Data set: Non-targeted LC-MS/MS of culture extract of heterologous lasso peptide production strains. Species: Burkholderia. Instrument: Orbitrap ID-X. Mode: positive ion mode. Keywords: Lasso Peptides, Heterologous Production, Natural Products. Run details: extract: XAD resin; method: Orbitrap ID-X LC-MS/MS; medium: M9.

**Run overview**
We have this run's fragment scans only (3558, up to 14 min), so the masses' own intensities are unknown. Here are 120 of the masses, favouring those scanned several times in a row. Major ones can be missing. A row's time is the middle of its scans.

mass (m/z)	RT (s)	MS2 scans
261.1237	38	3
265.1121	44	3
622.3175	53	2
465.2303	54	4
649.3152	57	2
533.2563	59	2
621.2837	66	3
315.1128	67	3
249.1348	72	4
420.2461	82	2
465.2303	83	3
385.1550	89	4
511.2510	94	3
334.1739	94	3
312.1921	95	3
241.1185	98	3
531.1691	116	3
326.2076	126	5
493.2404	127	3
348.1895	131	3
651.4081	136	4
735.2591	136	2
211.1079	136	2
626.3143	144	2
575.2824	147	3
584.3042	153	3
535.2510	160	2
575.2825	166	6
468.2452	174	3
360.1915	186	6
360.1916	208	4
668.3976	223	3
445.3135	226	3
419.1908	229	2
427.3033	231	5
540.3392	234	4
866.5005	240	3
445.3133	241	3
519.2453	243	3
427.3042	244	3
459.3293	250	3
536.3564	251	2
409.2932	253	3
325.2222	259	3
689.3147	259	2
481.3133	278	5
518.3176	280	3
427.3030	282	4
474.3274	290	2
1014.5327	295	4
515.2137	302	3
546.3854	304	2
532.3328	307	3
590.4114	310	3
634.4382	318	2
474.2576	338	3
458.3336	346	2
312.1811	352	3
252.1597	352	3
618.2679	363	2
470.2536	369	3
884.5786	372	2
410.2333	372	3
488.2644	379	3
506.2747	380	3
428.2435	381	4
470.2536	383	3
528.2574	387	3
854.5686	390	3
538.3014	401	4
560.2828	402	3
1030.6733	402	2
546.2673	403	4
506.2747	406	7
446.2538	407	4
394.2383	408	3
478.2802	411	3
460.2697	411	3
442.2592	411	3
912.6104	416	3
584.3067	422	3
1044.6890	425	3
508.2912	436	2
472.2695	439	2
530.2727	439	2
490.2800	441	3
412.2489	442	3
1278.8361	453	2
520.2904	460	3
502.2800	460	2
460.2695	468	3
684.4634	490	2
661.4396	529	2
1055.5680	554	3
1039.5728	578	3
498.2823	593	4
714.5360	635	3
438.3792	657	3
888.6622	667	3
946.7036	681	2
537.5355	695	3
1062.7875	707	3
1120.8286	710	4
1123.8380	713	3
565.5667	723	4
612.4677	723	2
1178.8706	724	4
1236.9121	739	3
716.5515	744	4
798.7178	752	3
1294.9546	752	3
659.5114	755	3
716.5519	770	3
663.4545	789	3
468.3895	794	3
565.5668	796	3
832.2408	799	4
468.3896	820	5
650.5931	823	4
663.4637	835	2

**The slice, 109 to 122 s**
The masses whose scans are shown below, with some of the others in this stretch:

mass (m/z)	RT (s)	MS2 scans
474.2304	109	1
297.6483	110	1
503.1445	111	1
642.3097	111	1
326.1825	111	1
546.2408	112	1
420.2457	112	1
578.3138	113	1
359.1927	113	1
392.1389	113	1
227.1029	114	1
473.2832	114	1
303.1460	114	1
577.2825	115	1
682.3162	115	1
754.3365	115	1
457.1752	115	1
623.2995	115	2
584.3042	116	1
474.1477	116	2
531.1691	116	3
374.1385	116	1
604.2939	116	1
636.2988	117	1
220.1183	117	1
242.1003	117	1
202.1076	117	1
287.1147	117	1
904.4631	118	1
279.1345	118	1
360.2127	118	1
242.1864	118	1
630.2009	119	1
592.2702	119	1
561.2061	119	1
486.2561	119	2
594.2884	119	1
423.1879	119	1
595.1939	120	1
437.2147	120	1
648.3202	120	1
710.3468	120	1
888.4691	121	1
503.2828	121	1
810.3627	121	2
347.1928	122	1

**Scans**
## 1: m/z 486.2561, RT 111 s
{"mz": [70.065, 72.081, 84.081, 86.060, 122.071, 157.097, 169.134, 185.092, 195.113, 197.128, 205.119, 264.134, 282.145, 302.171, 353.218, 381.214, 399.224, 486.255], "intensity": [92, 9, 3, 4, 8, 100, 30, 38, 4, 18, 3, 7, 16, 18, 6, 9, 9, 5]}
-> Ion C21H36N5O8+, likely [M+H]+ of C21H35N5O8; structure open. A better scan would help confirm this. Confidence 0.82.
Assigned peaks:
  m/z 486.255 C21H36N5O8+ (precursor)
  m/z 399.224 C18H31N4O6+ loss of C3H5NO2
  m/z 381.214 C18H29N4O5+
  m/z 353.218 C17H29N4O4+
  m/z 302.171 C13H24N3O5+
  m/z 282.145 C13H20N3O4+
  m/z 264.134 C13H18N3O3+
  m/z 197.128 C10H17N2O2+
  m/z 185.092 C8H13N2O3+
  m/z 169.134 C9H17N2O+
  m/z 157.097 C7H13N2O2+
  m/z 122.071 C6H8N3+
  m/z 86.060 C4H8NO+
  m/z 72.081 C4H10N+
  m/z 70.065 C4H8N+

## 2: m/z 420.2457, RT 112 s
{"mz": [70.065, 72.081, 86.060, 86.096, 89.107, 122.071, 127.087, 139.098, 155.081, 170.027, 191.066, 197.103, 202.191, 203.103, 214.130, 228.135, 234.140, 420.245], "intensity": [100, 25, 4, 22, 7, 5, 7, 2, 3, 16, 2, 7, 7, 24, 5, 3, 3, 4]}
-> By mass alone: 127.087 C6H11N2O+, 89.107 C4H13N2+, 86.096 C5H12N+, 72.081 C4H10N+, 70.065 C4H8N+. Commonly read as 86.096 (leucine or isoleucine immonium), 70.065 (proline immonium), though other structures fit. Ranked ion formulas (unconfirmed): C17H34N5O7+ 0.24. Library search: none.

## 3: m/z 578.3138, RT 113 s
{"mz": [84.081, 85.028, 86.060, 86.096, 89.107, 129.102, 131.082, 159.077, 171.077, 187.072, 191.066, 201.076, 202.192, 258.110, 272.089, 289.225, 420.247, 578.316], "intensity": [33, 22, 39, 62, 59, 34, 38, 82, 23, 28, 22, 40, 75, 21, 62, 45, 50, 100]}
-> Tentative composition C23H44N7O10+. Confidence 0.56.
Assigned peaks:
  m/z 578.316 C23H44N7O10+ (precursor)
  m/z 272.089 C11H10N7O2+
  m/z 258.110 C11H12N7O+
  m/z 202.192 C10H24N3O+
  m/z 171.077 C7H11N2O3+
  m/z 159.077 C6H11N2O3+
  m/z 131.082 C5H11N2O2+
  m/z 129.102 C6H13N2O+
  m/z 89.107 C4H13N2+
  m/z 86.096 C5H12N+
  m/z 86.060 C4H8NO+
  m/z 85.028 C4H5O2+
  m/z 84.081 C5H10N+

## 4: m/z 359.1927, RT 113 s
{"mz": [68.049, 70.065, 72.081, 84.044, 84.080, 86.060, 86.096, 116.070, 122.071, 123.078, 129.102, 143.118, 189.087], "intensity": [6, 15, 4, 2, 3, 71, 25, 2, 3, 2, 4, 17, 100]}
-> Ion C15H27N4O6+, likely [M+H]+ of C15H26N4O6; structure open. Confidence 0.98.
Assigned peaks:
  m/z 189.087 C7H13N2O4+
  m/z 143.118 C7H15N2O+
  m/z 86.096 C5H12N+
  m/z 86.060 C4H8NO+
  m/z 72.081 C4H10N+
  m/z 70.065 C4H8N+
  m/z 68.049 C4H6N+
Ranked candidates for C15H26N4O6 [M+H]+:
  CC(C)CC(NC(=O)CN)C(=O)N1CC(O)CC1C(=O)NCC(=O)O (in silico) (0.10)
  CCC(C)C(NC(=O)CN)C(=O)N1CC(O)CC1C(=O)NCC(=O)O (in silico) (0.04)
  something else (0.86)

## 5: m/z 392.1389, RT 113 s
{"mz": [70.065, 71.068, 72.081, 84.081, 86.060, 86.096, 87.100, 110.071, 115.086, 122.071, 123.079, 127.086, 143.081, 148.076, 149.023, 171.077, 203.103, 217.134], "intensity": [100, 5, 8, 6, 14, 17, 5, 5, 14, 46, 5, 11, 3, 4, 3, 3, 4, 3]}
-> Ranked ion formulas (unconfirmed): C17H22N5O4S+ 0.53. The first would be C17H21N5O4S as [M+H]+. Assuming C17H22N5O4S+: fragments: 203.103 C8H15N2O4+, 127.086 C6H11N2O+, 122.071 C6H8N3+, 115.086 C5H11N2O+, 110.071 C5H8N3+, 86.096 C5H12N+, 86.060 C4H8NO+, 84.081 C5H10N+, 72.081 C4H10N+, 70.065 C4H8N+. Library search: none.

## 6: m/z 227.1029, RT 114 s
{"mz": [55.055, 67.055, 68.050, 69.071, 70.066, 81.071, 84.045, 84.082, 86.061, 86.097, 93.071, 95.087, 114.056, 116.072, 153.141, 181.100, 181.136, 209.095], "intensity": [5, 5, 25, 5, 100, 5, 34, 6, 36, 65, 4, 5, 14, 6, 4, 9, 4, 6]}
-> Ion C10H15N2O4+, likely [M+H]+ of C10H14N2O4; structure open. Confidence 0.78. Likely class: Carboxylic acids and derivatives. A better scan would help confirm this.
Assigned peaks:
  m/z 86.097 C5H12N+
  m/z 86.061 C4H8NO+
  m/z 84.082 C5H10N+
  m/z 84.045 C4H6NO+
  m/z 81.071 C6H9+
  m/z 70.066 C4H8N+
  m/z 69.071 C5H9+
  m/z 68.050 C4H6N+
  m/z 67.055 C5H7+
  m/z 55.055 C4H7+

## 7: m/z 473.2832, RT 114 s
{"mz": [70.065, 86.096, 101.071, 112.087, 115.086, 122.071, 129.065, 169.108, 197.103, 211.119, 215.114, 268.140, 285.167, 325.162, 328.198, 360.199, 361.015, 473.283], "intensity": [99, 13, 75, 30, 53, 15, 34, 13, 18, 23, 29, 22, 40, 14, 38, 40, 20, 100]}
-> Tentative composition C19H37N8O6+. Confidence 0.56.
Assigned peaks:
  m/z 473.283 C19H37N8O6+ (precursor)
  m/z 360.199 C13H26N7O5+
  m/z 328.198 C14H26N5O4+
  m/z 325.162 C13H21N6O4+
  m/z 285.167 C11H21N6O3+
  m/z 268.140 C11H18N5O3+
  m/z 215.114 C8H15N4O3+
  m/z 211.119 C9H15N4O2+
  m/z 197.103 C8H13N4O2+
  m/z 169.108 C7H13N4O+
  m/z 129.065 C5H9N2O2+
  m/z 122.071 C6H8N3+
  m/z 115.086 C5H11N2O+
  m/z 112.087 C5H10N3+
  m/z 101.071 C4H9N2O+
  m/z 86.096 C5H12N+
  m/z 70.065 C4H8N+

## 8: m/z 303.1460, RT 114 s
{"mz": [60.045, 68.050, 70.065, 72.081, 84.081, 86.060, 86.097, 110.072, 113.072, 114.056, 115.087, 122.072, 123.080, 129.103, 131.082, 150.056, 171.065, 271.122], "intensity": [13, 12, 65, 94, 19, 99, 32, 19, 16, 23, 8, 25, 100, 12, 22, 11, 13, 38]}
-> By mass alone: 123.080 C8H11O+, 86.097 C5H12N+, 86.060 C4H8NO+, 72.081 C4H10N+, 70.065 C4H8N+, 68.050 C4H6N+, 60.045 C2H6NO+. Commonly read as 86.097 (leucine or isoleucine immonium), 70.065 (proline immonium), though other structures fit. Ranked ion formulas (unconfirmed): C15H19N4O3+ 0.08. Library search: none.

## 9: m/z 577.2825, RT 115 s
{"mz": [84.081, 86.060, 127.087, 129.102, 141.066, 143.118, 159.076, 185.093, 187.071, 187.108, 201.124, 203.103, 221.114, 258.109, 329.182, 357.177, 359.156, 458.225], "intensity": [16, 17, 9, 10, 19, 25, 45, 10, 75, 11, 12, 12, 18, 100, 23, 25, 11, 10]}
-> Ion C23H41N6O11+, likely [M+H]+ of C23H40N6O11; structure open. A better scan would help confirm this. Confidence 0.81.
Assigned peaks:
  m/z 458.225 C19H32N5O8+
  m/z 359.156 C14H23N4O7+
  m/z 357.177 C15H25N4O6+
  m/z 329.182 C14H25N4O5+
  m/z 258.109 C10H16N3O5+
  m/z 201.124 C9H17N2O3+
  m/z 187.108 C8H15N2O3+
  m/z 187.071 C7H11N2O4+
  m/z 185.093 C8H13N2O3+
  m/z 159.076 C6H11N2O3+
  m/z 143.118 C7H15N2O+
  m/z 141.066 C6H9N2O2+
  m/z 129.102 C6H13N2O+
  m/z 127.087 C6H11N2O+
  m/z 86.060 C4H8NO+
  m/z 84.081 C5H10N+
Ranked candidates for C23H40N6O11 [M+H]+:
  CC(C)C(NC(=O)C(N)C(C)O)C(=O)NC(CC(=O)O)C(=O)NC(CC(=O)O)C(=O)NC(CCCCN)C(=O)O (in silico) (0.11)
  something else (0.89)

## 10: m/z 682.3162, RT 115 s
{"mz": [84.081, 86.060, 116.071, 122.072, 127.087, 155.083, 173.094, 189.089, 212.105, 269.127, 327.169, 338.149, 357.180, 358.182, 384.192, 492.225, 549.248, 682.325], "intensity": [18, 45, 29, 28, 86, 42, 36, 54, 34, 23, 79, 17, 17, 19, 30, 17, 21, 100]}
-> By mass alone: 116.071 C5H10NO2+, 86.060 C4H8NO+, 84.081 C5H10N+. Commonly read as 84.081 (lysine or pipecolate immonium), though other structures fit. No formula scored well. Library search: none.

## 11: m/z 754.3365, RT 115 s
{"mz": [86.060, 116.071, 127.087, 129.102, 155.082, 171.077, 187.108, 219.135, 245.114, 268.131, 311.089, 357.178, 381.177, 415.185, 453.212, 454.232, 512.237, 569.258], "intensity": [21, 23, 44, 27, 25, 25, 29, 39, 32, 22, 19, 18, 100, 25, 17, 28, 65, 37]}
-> By mass alone: 171.077 C7H11N2O3+, 155.082 C7H11N2O2+, 129.102 C6H13N2O+, 127.087 C6H11N2O+, 116.071 C5H10NO2+, 86.060 C4H8NO+. No formula scored well. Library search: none.

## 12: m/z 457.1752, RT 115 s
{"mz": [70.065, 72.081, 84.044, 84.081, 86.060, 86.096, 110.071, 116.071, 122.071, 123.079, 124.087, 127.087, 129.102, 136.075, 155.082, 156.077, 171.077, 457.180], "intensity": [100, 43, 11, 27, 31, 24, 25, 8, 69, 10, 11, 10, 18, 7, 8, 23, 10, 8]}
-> By mass alone: 171.077 C7H11N2O3+, 156.077 C6H10N3O2+, 155.082 C7H11N2O2+, 136.075 C8H10NO+, 129.102 C6H13N2O+, 127.087 C6H11N2O+, 124.087 C6H10N3+, 122.071 C6H8N3+, 116.071 C5H10NO2+, 110.071 C5H8N3+, 86.096 C5H12N+, 86.060 C4H8NO+, 84.081 C5H10N+, 84.044 C4H6NO+, 72.081 C4H10N+, 70.065 C4H8N+. Commonly read as 110.071 (histidine immonium), 86.096 (leucine or isoleucine immonium), 84.081 (lysine or pipecolate immonium), though other structures fit. Ranked ion formulas (unconfirmed): C19H29N4O7S+ 0.33. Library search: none.

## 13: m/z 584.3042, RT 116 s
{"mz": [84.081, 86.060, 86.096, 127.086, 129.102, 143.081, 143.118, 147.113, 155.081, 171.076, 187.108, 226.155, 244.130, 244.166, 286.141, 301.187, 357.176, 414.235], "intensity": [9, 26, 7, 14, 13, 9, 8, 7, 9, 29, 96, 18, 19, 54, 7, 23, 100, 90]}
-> Ion C25H42N7O9+, likely [M+H]+ of C25H41N7O9; structure open. A better scan would help confirm this. Confidence 0.85.
Assigned peaks:
  m/z 414.235 C18H32N5O6+
  m/z 357.176 C15H25N4O6+
  m/z 301.187 C13H25N4O4+
  m/z 286.141 C13H16N7O+
  m/z 244.166 C11H22N3O3+
  m/z 226.155 C11H20N3O2+
  m/z 187.108 C8H15N2O3+
  m/z 171.076 C7H11N2O3+
  m/z 155.081 C7H11N2O2+
  m/z 147.113 C6H15N2O2+
  m/z 143.118 C7H15N2O+
  m/z 143.081 C6H11N2O2+
  m/z 129.102 C6H13N2O+
  m/z 127.086 C6H11N2O+
  m/z 86.096 C5H12N+
  m/z 86.060 C4H8NO+
  m/z 84.081 C5H10N+

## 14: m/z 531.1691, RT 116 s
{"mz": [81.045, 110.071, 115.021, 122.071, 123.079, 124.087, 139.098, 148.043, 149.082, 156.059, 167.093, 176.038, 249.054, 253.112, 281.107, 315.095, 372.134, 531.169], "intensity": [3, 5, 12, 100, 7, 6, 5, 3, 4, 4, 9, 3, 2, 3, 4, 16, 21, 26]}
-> By mass alone: 167.093 C7H11N4O+, 139.098 C6H11N4+, 124.087 C6H10N3+, 122.071 C6H8N3+. No formula scored well. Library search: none.

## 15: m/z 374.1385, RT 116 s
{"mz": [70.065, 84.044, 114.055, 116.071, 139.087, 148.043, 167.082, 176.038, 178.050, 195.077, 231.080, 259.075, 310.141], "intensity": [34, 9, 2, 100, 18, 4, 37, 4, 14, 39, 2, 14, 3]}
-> Ion C15H24N3O6S+, likely [M+H]+ of C15H23N3O6S; structure open. Confidence 0.76.
Assigned peaks:
  m/z 259.075 C10H15N2O4S+
  m/z 195.077 C9H11N2O3+
  m/z 178.050 C9H8NO3+
  m/z 167.082 C8H11N2O2+
  m/z 139.087 C7H11N2O+
  m/z 116.071 C5H10NO2+
  m/z 84.044 C4H6NO+
  m/z 70.065 C4H8N+
Ranked candidates:
  CS(=O)CCC(NC(=O)C1CCC(=O)N1)C(=O)N1CCCC1C(=O)O as [M+H]+ (in silico) (0.13)
  CS(=O)CCC(NC(=O)C(N)CCC(=O)O)C(=O)N1CCCC1C(=O)O as [M+H-H2O]+ (in silico) (0.06)
  something else (0.81)

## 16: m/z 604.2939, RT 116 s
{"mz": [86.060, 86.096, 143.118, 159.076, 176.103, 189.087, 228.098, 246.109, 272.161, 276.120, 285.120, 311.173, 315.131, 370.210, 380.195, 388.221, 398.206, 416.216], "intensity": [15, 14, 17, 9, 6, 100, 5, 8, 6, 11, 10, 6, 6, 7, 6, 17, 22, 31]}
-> By mass alone: 159.076 C6H11N2O3+, 143.118 C7H15N2O+, 86.096 C5H12N+, 86.060 C4H8NO+. No formula scored well. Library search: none.

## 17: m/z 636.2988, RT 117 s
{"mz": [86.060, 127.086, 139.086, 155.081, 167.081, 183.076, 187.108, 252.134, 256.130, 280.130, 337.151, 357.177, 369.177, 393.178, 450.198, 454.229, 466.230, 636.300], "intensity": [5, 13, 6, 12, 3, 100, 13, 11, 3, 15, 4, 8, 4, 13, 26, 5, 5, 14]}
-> By mass alone: 155.081 C7H11N2O2+, 139.086 C7H11N2O+, 127.086 C6H11N2O+. Ranked ion formulas (unconfirmed): C28H42N7O10+ 0.13. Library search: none.

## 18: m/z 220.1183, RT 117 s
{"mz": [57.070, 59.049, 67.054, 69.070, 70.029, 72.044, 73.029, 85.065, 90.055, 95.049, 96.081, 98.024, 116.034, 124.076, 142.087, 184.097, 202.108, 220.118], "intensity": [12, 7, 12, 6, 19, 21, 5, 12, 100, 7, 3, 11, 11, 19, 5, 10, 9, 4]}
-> C9H17NO5, seen as [M+H]+. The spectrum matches pantothenic acid, CC(C)(CO)C(O)C(=O)NCCC(=O)O (MSI level 2).
Assigned peaks:
  m/z 220.118 C9H18NO5+ (precursor)
  m/z 202.108 C9H16NO4+ loss of H2O
  m/z 184.097 C9H14NO3+ loss of 2 H2O
  m/z 142.087 C7H12NO2+ loss of C2H6O3
  m/z 124.076 C7H10NO+
  m/z 116.034 C4H6NO3+
  m/z 98.024 C4H4NO2+
  m/z 96.081 C6H10N+
  m/z 95.049 C6H7O+
  m/z 90.055 C3H8NO2+
  m/z 85.065 C5H9O+
  m/z 73.029 C3H5O2+
  m/z 72.044 C3H6NO+
  m/z 70.029 C3H4NO+
  m/z 69.070 C5H9+
  m/z 67.054 C5H7+
  m/z 59.049 C3H7O+
  m/z 57.070 C4H9+

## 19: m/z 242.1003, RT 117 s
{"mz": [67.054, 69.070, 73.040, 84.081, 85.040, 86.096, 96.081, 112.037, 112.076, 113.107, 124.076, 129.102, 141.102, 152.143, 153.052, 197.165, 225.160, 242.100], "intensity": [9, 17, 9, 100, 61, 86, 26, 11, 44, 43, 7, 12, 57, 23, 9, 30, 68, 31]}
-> Elutes with scan 18, and the two masses fit one molecule, C9H17NO5, as [M+H]+ there and [M+Na]+ here. The ion is then C9H17NNaO5+.

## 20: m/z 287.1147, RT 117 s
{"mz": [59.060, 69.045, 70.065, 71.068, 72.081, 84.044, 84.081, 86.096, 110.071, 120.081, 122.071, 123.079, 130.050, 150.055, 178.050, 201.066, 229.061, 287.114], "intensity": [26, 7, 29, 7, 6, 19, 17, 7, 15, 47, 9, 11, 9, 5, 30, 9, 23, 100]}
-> Ranked ion formulas (unconfirmed): C14H15N4O3+ 0.79. The first would be C14H14N4O3 as [M+H]+. Assuming C14H15N4O3+: assigned product ions: 229.061 C12H9N2O3+, 201.066 C11H9N2O2+, 178.050 C9H8NO3+, 150.055 C8H8NO2+, 130.050 C5H8NO3+, 122.071 C6H8N3+, 120.081 C8H10N+, 110.071 C5H8N3+, 84.081 C5H10N+, 84.044 C4H6NO+, 72.081 C4H10N+, 70.065 C4H8N+, 69.045 C3H5N2+, 59.060 C2H7N2+. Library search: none.

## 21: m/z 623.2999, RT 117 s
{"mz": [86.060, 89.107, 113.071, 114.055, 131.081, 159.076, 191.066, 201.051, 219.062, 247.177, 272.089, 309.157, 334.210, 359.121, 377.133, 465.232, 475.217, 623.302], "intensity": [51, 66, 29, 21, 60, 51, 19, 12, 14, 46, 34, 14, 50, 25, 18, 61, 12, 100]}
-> Ion C23H43N8O12+, likely [M+H]+ of C23H42N8O12; structure open. Confidence 0.99.
Assigned peaks:
  m/z 623.302 C23H43N8O12+ (precursor)
  m/z 359.121 C15H21NO9+•
  m/z 309.157 C15H17N8+
  m/z 272.089 C11H10N7O2+
  m/z 247.177 C10H23N4O3+
  m/z 191.066 C6H11N2O5+
  m/z 159.076 C6H11N2O3+
  m/z 131.081 C5H11N2O2+
  m/z 114.055 C5H8NO2+
  m/z 113.071 C5H9N2O+
  m/z 89.107 C4H13N2+
  m/z 86.060 C4H8NO+
Ranked candidates for C23H42N8O12 [M+H]+:
  Malleobactin X, NCCCCNC(=O)C(CCCN(O)C=O)NC(=O)C(CO)NC(=O)C(NC(=O)C(N)CCCN(O)C=O)C(O)C(=O)O (0.18)
  Malleobactin B, NCCCCNC(=O)C(CCCN(O)C=O)NC(=O)C(CO)NC(=O)C(NC(=O)C(CCCNO)NC=O)C(O)C(=O)O (0.15)
  something else (0.67)

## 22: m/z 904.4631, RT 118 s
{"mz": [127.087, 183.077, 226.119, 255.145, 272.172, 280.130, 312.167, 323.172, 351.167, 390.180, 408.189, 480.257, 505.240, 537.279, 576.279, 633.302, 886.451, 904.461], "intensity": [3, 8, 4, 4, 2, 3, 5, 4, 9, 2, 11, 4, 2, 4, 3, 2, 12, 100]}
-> Precursor loses H2O to 886.451. By mass alone: 127.087 C6H11N2O+. No formula scored well. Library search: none.

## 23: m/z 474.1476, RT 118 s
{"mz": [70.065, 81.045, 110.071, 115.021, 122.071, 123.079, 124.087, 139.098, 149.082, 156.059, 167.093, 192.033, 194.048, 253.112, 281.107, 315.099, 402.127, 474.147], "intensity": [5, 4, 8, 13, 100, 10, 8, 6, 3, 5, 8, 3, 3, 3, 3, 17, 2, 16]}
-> By mass alone: 167.093 C7H11N4O+, 139.098 C6H11N4+, 124.087 C6H10N3+, 122.071 C6H8N3+, 110.071 C5H8N3+. Ranked ion formulas (unconfirmed): C21H25ClN7O2S+ 0.22. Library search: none.

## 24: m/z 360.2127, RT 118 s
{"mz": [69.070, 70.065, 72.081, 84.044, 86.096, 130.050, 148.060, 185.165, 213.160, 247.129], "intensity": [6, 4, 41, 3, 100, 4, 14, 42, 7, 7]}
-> Ion C16H30N3O6+, likely [M+H]+ of C16H29N3O6; structure open. Confidence 1.00.
Assigned peaks:
  m/z 247.129 C10H19N2O5+
  m/z 213.160 C11H21N2O2+
  m/z 185.165 C10H21N2O+
  m/z 148.060 C5H10NO4+
  m/z 86.096 C5H12N+
  m/z 72.081 C4H10N+
  m/z 69.070 C5H9+
Ranked candidates for C16H29N3O6 [M+H]+:
  Ile-Val-Glu, CCC(C)C(N)C(=O)NC(C(=O)NC(CCC(=O)O)C(=O)O)C(C)C (0.48)
  Leu-Val-Glu, CC(C)CC(N)C(=O)NC(C(=O)NC(CCC(=O)O)C(=O)O)C(C)C (0.06)
  Val-Ile-Glu, CCC(C)C(NC(=O)C(N)C(C)C)C(=O)NC(CCC(=O)O)C(=O)O (0.04)
  something else (0.42)

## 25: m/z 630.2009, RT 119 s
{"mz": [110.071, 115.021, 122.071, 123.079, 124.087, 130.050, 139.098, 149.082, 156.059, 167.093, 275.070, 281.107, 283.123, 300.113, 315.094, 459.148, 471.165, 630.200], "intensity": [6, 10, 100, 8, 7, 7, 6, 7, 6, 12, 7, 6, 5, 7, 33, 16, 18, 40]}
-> By mass alone: 167.093 C7H11N4O+, 149.082 C7H9N4+, 139.098 C6H11N4+, 130.050 C5H8NO3+, 124.087 C6H10N3+, 122.071 C6H8N3+, 110.071 C5H8N3+. No formula scored well. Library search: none.

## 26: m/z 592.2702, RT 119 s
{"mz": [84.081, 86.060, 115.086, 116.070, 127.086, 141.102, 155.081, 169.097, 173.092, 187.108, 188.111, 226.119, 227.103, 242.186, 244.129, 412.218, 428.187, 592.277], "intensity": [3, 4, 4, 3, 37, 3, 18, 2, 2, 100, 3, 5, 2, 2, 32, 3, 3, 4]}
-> Tentative composition C24H39N7NaO9+. This ion alone may not settle the call. Confidence 0.65.
Assigned peaks:
  m/z 244.129 C10H18N3O4+
  m/z 226.119 C10H16N3O3+
  m/z 187.108 C8H15N2O3+
  m/z 155.081 C7H11N2O2+
  m/z 127.086 C6H11N2O+

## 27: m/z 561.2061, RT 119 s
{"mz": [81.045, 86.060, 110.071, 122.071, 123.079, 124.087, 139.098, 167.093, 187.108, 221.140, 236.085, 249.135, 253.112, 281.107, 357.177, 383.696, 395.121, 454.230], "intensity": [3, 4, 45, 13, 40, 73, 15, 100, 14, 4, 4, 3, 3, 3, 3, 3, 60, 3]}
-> Tentative composition C24H33N8O4S2+. This ion alone may not settle the call. Confidence 0.75.
Assigned peaks:
  m/z 236.085 C11H14N3OS+
  m/z 187.108 C8H15N2O3+
  m/z 167.093 C7H11N4O+
  m/z 139.098 C6H11N4+
  m/z 124.087 C6H10N3+
  m/z 123.079 C6H9N3+•
  m/z 122.071 C6H8N3+
  m/z 110.071 C5H8N3+
  m/z 86.060 C4H8NO+

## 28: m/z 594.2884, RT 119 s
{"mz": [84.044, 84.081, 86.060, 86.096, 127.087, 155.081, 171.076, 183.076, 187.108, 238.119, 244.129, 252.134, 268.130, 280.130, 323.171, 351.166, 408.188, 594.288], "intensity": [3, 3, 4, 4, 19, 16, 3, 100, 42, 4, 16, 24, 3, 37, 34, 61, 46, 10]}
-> Ion C26H40N7O9+, likely [M+H]+ of C26H39N7O9; structure open. Confidence 0.96. Likely class: Polypeptides.
Assigned peaks:
  m/z 594.288 C26H40N7O9+ (precursor)
  m/z 408.188 C18H26N5O6+
  m/z 351.166 C16H23N4O5+
  m/z 323.171 C15H23N4O4+
  m/z 252.134 C12H18N3O3+
  m/z 187.108 C8H15N2O3+
  m/z 183.076 C8H11N2O3+
  m/z 155.081 C7H11N2O2+
  m/z 127.087 C6H11N2O+
  m/z 86.060 C4H8NO+

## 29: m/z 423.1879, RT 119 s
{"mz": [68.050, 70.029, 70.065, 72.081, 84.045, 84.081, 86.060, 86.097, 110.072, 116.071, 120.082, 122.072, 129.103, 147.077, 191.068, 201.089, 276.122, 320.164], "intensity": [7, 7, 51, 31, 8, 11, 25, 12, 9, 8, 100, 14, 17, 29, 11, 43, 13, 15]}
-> Ion C19H27N4O7+, likely [M+H]+ of C19H26N4O7; structure open. A better scan would help confirm this. Confidence 0.92.
Assigned peaks:
  m/z 276.122 C15H18NO4+
  m/z 201.089 C11H11N3O+•
  m/z 191.068 C9H9N3O2+•
  m/z 129.103 C6H13N2O+
  m/z 122.072 C6H8N3+
  m/z 120.082 C8H10N+
  m/z 116.071 C5H10NO2+
  m/z 110.072 C5H8N3+
  m/z 86.097 C5H12N+
  m/z 86.060 C4H8NO+
  m/z 84.081 C5H10N+
  m/z 84.045 C4H6NO+
  m/z 72.081 C4H10N+
  m/z 70.065 C4H8N+
  m/z 70.029 C3H4NO+
  m/z 68.050 C4H6N+

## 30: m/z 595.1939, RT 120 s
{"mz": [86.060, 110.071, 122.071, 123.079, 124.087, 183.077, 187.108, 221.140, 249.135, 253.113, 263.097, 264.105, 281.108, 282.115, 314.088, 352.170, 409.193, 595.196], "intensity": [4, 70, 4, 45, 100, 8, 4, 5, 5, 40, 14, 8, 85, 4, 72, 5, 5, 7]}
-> By mass alone: 124.087 C6H10N3+, 110.071 C5H8N3+. Commonly read as 110.071 (histidine immonium), though other structures fit. No formula scored well. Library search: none.

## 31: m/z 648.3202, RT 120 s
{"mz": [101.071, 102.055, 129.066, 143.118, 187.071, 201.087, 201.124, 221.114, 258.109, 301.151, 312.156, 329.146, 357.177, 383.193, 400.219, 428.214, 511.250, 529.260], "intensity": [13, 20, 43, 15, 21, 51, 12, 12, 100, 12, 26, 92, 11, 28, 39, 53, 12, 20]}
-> By mass alone: 143.118 C7H15N2O+, 129.066 C5H9N2O2+, 102.055 C4H8NO2+, 101.071 C4H9N2O+. No formula scored well. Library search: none.

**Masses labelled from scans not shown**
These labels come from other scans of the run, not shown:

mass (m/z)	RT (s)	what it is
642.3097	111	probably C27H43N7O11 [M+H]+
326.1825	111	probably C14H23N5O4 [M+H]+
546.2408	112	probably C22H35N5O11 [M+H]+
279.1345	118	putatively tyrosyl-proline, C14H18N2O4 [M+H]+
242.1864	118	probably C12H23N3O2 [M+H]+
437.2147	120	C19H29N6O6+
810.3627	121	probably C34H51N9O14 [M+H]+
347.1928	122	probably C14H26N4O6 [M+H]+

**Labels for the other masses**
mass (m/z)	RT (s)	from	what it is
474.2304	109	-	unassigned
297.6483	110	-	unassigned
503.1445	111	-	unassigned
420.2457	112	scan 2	unassigned
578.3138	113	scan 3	tentatively C23H44N7O10+
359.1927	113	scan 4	probably C15H26N4O6 [M+H]+
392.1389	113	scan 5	unassigned
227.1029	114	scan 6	probably C10H14N2O4 [M+H]+
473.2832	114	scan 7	tentatively C19H37N8O6+
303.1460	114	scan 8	unassigned
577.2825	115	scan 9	probably C23H40N6O11 [M+H]+
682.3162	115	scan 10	unassigned
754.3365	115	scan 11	unassigned
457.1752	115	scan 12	unassigned
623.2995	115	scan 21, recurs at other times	probably C23H42N8O12 [M+H]+ (perhaps background, or a peak's tail)
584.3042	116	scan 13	probably C25H41N7O9 [M+H]+
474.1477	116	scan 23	unassigned
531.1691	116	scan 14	unassigned
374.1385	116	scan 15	probably C15H23N3O6S [M+H]+
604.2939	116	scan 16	unassigned
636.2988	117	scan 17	unassigned
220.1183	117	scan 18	putatively pantothenic acid, C9H17NO5 [M+H]+
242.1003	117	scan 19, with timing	probably [M+Na]+ of the molecule that gives 220.1183 (putatively pantothenic acid)
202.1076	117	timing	probably [M+H-H2O]+ of the molecule that gives 220.1183 (putatively pantothenic acid)
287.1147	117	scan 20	unassigned
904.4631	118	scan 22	unassigned
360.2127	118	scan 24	probably C16H29N3O6 [M+H]+
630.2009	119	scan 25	unassigned
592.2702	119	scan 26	tentatively C24H39N7NaO9+
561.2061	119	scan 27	tentatively C24H33N8O4S2+
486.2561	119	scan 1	probably C21H35N5O8 [M+H]+
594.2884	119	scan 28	probably C26H39N7O9 [M+H]+
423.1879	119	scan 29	probably C19H26N4O7 [M+H]+
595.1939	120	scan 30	unassigned
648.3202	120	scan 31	unassigned
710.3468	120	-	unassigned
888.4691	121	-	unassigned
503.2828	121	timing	probably [M+NH4]+ of the molecule that gives 486.2561 (C21H35N5O8)

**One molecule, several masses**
- At 117 s, 3 masses probably come from one molecule, putatively pantothenic acid (C9H17NO5): 220.1183 [M+H]+, 242.1003 [M+Na]+ and 202.1076 [M+H-H2O]+.
- At 119 s, 2 masses probably come from one molecule, C21H35N5O8: 486.2561 [M+H]+ and 503.2828 [M+NH4]+.